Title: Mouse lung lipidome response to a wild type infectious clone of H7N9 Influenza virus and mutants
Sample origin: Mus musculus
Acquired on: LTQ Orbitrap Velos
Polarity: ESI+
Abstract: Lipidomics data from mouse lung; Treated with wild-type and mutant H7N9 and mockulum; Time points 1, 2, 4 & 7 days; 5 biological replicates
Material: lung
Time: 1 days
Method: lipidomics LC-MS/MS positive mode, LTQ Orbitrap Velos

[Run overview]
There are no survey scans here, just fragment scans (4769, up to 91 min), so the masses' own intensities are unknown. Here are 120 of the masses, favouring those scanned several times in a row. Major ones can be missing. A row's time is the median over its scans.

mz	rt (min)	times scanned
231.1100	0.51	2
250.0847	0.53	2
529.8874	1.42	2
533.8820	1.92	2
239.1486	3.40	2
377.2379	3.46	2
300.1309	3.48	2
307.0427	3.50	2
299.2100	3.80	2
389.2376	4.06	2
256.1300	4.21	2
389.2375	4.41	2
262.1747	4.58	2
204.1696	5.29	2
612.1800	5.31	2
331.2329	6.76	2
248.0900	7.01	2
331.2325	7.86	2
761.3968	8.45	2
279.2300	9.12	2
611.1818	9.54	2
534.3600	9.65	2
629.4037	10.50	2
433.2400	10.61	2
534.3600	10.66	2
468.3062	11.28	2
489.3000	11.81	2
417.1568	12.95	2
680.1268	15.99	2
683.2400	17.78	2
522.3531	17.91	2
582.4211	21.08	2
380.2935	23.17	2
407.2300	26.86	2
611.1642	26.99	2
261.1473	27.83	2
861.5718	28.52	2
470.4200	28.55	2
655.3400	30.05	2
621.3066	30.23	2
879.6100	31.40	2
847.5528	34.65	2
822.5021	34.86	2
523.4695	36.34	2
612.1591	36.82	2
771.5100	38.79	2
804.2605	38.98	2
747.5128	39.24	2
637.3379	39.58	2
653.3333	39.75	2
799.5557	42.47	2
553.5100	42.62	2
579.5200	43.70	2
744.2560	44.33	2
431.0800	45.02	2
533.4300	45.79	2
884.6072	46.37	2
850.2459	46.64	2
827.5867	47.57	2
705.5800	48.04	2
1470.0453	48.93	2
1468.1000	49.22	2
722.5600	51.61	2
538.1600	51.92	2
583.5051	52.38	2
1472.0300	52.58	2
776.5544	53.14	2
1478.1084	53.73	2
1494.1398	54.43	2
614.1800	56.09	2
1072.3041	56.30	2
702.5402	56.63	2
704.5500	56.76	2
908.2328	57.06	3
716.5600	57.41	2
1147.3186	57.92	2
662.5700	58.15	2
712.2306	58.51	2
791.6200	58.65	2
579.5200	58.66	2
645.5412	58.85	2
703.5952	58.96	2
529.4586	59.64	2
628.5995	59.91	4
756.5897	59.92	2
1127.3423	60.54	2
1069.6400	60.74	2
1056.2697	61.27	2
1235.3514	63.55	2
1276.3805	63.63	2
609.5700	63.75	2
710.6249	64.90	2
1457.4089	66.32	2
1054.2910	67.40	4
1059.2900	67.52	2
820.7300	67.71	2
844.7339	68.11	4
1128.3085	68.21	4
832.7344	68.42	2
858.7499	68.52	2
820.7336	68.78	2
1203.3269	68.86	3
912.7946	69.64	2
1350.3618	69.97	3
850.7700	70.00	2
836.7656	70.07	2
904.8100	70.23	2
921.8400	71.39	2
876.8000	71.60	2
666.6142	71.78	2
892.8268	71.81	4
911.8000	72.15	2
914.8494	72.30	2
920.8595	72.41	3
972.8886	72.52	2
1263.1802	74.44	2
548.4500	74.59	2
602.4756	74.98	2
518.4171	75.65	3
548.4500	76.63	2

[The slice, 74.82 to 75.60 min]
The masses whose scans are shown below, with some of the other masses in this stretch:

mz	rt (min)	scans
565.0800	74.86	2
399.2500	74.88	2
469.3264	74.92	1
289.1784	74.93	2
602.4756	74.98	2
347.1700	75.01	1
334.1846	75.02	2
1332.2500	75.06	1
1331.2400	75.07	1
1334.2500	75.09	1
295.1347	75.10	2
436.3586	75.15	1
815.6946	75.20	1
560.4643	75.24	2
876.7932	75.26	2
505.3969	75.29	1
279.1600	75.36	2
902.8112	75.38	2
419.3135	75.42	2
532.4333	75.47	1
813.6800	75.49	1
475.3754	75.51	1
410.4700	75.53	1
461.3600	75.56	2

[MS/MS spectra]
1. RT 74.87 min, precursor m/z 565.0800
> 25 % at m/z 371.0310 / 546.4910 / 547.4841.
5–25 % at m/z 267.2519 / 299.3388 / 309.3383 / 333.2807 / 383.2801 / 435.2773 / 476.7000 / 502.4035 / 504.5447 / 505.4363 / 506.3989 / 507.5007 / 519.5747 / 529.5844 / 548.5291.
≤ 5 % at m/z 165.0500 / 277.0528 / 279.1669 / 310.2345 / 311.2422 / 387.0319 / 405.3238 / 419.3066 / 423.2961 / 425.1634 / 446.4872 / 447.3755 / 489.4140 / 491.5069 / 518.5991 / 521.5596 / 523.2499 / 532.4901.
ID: Tentative composition C16H27N2O16P2+. This scan alone may not settle the call.

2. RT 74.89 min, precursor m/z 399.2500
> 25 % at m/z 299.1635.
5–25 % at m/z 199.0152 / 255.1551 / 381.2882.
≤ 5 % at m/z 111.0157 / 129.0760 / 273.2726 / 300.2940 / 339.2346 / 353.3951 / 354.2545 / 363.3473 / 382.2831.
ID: Composition C18H40O7P+; not identified further. This scan alone may not settle the call.

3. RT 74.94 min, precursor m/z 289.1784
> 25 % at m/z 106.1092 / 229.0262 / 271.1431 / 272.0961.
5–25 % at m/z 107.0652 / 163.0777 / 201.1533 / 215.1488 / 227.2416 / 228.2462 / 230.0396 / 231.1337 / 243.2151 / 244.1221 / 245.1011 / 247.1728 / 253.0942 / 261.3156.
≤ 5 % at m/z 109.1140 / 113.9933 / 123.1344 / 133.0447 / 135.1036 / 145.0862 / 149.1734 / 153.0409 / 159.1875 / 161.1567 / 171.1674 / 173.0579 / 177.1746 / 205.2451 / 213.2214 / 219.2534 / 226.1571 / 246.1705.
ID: Tentative composition C18H25O3+. This scan alone may not settle the call. Some main peaks are unassigned, so the spectrum may be mixed.

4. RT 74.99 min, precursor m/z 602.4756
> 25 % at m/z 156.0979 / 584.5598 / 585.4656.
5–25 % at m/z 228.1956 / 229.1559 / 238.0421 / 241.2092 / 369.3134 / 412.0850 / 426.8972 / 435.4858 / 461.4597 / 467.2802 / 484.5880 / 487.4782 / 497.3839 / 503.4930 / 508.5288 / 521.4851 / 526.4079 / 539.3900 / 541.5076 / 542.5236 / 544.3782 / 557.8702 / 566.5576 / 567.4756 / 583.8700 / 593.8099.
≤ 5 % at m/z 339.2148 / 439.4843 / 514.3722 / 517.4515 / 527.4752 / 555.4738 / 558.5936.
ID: Tentative composition C37H64NO5+. This scan alone may not settle the call. Some main peaks are unassigned, so the spectrum may be mixed.

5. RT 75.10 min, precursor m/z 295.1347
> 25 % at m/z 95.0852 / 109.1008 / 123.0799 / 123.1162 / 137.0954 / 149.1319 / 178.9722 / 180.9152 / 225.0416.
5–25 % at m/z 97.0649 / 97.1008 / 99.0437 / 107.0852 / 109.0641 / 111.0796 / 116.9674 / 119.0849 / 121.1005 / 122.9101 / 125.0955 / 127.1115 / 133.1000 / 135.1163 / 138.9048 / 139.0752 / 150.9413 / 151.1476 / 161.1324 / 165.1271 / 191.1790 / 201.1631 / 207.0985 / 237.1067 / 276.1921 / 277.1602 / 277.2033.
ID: Low-mass fragments fit 165.1271 C11H17O+, 161.1324 C12H17+, 151.1476 C11H19+, 149.1319 C11H17+, 135.1163 C10H15+, 133.1000 C10H13+, 127.1115 C8H15O+, 123.1162 C9H15+, 123.0799 C8H11O+, 121.1005 C9H13+, 119.0849 C9H11+, 109.1008 C8H13+, 107.0852 C8H11+, 99.0437 C5H7O2+, 97.1008 C7H13+, 97.0649 C6H9O+, 95.0852 C7H11+.

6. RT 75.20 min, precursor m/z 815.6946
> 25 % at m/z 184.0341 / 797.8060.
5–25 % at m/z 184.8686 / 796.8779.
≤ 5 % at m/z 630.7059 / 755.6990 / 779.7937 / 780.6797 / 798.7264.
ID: Tentative composition C47H96N2O6P+. This scan alone may not settle the call. Some main peaks are unassigned, so the spectrum may be mixed.

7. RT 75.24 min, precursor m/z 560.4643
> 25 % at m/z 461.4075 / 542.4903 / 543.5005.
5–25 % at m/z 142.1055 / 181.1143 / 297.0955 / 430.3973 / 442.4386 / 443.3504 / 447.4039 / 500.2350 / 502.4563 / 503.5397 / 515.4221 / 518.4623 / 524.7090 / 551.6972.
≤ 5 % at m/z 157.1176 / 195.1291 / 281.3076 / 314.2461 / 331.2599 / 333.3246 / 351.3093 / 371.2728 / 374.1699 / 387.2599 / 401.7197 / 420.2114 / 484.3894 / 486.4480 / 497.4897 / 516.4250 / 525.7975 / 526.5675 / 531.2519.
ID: Composition C35H62NO4+; not identified further. This scan alone may not settle the call. Some main peaks are unassigned, so the spectrum may be mixed.

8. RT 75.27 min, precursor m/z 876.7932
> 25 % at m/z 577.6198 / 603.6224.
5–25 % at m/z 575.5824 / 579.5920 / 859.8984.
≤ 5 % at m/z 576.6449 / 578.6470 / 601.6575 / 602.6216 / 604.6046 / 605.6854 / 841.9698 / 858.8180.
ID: Composition C55H106NO6+; not identified further. This scan alone may not settle the call.

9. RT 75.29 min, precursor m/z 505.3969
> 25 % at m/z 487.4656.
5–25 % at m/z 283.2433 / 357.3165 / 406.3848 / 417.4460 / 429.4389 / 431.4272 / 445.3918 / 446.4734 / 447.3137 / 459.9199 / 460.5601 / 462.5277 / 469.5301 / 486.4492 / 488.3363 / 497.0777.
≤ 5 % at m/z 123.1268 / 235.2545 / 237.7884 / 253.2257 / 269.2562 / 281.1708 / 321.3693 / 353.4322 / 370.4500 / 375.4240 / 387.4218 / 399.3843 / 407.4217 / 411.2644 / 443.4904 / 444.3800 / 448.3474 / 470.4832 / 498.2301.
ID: Tentative composition C30H53N2O4+. This scan alone may not settle the call. Some main peaks are unassigned, so the spectrum may be mixed.

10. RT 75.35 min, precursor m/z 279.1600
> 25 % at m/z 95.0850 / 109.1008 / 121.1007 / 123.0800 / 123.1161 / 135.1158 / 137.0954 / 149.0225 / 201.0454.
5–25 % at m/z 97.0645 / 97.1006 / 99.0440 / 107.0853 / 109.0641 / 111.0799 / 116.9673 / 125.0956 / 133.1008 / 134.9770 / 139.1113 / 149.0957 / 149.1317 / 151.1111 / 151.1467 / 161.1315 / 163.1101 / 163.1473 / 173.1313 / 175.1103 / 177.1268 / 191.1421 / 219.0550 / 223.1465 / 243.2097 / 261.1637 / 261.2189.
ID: Low-mass fragments fit 173.1313 C13H17+, 163.1473 C12H19+, 161.1315 C12H17+, 151.1111 C10H15O+, 149.1317 C11H17+, 149.0957 C10H13O+, 139.1113 C9H15O+, 135.1158 C10H15+, 133.1008 C10H13+, 125.0956 C8H13O+, 123.1161 C9H15+, 123.0800 C8H11O+, 121.1007 C9H13+, 109.1008 C8H13+, 107.0853 C8H11+, 99.0440 C5H7O2+, 97.1006 C7H13+, 97.0645 C6H9O+, 95.0850 C7H11+. Candidate ion formulas, none certain: C13H27O4S+, score 0.21.

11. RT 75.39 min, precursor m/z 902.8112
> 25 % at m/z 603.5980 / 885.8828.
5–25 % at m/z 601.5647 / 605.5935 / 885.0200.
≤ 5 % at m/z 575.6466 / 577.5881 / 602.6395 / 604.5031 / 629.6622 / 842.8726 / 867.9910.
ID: Tentative composition C57H108NO6+. This scan alone may not settle the call.

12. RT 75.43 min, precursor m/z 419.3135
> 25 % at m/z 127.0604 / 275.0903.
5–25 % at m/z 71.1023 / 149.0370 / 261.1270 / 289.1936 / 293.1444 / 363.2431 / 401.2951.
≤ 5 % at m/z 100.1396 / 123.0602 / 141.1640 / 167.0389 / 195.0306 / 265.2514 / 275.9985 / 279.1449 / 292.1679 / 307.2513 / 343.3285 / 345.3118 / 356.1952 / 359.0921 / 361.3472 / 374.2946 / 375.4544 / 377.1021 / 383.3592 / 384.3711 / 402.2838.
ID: Composition C26H43O4+; not identified further. This scan alone may not settle the call. Some main peaks are unassigned, so the spectrum may be mixed.

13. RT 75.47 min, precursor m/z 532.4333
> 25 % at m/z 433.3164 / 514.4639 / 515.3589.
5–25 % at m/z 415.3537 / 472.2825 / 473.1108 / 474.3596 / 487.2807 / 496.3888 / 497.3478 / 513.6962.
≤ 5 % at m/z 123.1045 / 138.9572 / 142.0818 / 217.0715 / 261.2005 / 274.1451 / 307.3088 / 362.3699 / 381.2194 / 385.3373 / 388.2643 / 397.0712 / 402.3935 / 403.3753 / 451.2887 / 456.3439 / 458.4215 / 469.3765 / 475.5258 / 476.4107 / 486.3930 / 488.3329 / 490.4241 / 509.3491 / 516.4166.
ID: Tentative composition C33H58NO4+. This scan alone may not settle the call. Some main peaks are unassigned, so the spectrum may be mixed.

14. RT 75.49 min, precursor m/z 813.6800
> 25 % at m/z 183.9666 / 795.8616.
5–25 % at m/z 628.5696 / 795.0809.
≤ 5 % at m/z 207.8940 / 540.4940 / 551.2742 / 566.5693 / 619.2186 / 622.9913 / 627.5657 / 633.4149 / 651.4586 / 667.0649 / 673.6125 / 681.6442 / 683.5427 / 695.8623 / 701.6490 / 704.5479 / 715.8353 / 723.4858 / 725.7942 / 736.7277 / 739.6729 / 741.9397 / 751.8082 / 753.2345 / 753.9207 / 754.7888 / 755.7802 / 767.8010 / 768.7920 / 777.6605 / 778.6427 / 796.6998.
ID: Tentative composition C47H94N2O6P+. This scan alone may not settle the call.

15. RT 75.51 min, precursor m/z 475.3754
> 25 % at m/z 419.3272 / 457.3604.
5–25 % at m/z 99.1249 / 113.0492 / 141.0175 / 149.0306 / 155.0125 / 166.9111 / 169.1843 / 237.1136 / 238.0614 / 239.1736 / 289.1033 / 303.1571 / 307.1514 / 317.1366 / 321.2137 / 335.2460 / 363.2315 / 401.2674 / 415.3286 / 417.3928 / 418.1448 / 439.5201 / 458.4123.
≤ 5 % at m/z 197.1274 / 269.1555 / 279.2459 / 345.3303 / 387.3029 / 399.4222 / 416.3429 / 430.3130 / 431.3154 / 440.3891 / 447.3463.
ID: Tentative composition C30H51O4+.

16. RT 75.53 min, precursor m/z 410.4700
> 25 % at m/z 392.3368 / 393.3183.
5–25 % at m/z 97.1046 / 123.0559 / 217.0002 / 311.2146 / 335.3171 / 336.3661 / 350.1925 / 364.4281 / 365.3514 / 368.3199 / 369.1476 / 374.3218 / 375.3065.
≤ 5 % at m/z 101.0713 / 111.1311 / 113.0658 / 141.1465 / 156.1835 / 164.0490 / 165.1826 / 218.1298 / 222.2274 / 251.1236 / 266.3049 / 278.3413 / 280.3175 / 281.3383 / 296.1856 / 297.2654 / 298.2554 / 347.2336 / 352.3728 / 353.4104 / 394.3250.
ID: Tentative composition C28H60N+. Some main peaks are unassigned, so the spectrum may be mixed.

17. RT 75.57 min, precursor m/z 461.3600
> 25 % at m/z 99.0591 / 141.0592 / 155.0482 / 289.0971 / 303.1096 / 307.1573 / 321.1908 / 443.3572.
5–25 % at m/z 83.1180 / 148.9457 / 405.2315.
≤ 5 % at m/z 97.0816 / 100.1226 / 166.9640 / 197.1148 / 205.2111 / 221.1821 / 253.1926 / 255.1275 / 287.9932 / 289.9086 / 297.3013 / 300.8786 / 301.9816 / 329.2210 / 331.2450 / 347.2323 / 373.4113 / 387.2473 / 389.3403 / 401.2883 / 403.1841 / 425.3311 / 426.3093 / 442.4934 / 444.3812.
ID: Composition C29H49O4+; not identified further. This scan alone may not settle the call. Some main peaks are unassigned, so the spectrum may be mixed.

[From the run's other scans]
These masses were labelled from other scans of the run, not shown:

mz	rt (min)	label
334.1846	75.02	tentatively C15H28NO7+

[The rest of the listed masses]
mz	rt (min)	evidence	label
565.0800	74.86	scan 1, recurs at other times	tentatively C16H27N2O16P2+ (perhaps background, or a peak's tail)
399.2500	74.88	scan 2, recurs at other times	probably C18H40O7P+ (perhaps background, or a peak's tail)
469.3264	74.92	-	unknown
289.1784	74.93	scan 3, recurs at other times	tentatively C18H25O3+ (the spectrum may be mixed) (perhaps background, or a peak's tail)
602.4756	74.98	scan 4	tentatively C37H64NO5+ (the spectrum may be mixed)
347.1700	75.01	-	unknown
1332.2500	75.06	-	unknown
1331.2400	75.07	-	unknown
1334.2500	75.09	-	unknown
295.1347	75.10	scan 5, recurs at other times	unknown (perhaps background, or a peak's tail)
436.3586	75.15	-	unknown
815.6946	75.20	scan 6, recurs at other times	tentatively C47H96N2O6P+ (the spectrum may be mixed) (perhaps background, or a peak's tail)
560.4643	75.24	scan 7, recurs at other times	probably C35H62NO4+ (the spectrum may be mixed) (perhaps background, or a peak's tail)
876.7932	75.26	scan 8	probably C55H106NO6+
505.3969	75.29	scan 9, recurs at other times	tentatively C30H53N2O4+ (the spectrum may be mixed) (perhaps background, or a peak's tail)
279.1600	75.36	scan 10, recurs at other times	unknown (perhaps background, or a peak's tail)
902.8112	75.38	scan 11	tentatively C57H108NO6+
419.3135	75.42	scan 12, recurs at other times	probably C26H43O4+ (the spectrum may be mixed) (perhaps background, or a peak's tail)
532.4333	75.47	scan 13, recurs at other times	tentatively C33H58NO4+ (the spectrum may be mixed) (perhaps background, or a peak's tail)
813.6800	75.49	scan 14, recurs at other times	tentatively C47H94N2O6P+ (perhaps background, or a peak's tail)
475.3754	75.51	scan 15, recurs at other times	tentatively C30H51O4+ (perhaps background, or a peak's tail)
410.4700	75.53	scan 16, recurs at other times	tentatively C28H60N+ (the spectrum may be mixed) (perhaps background, or a peak's tail)
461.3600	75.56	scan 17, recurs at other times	probably C29H49O4+ (the spectrum may be mixed) (perhaps background, or a peak's tail)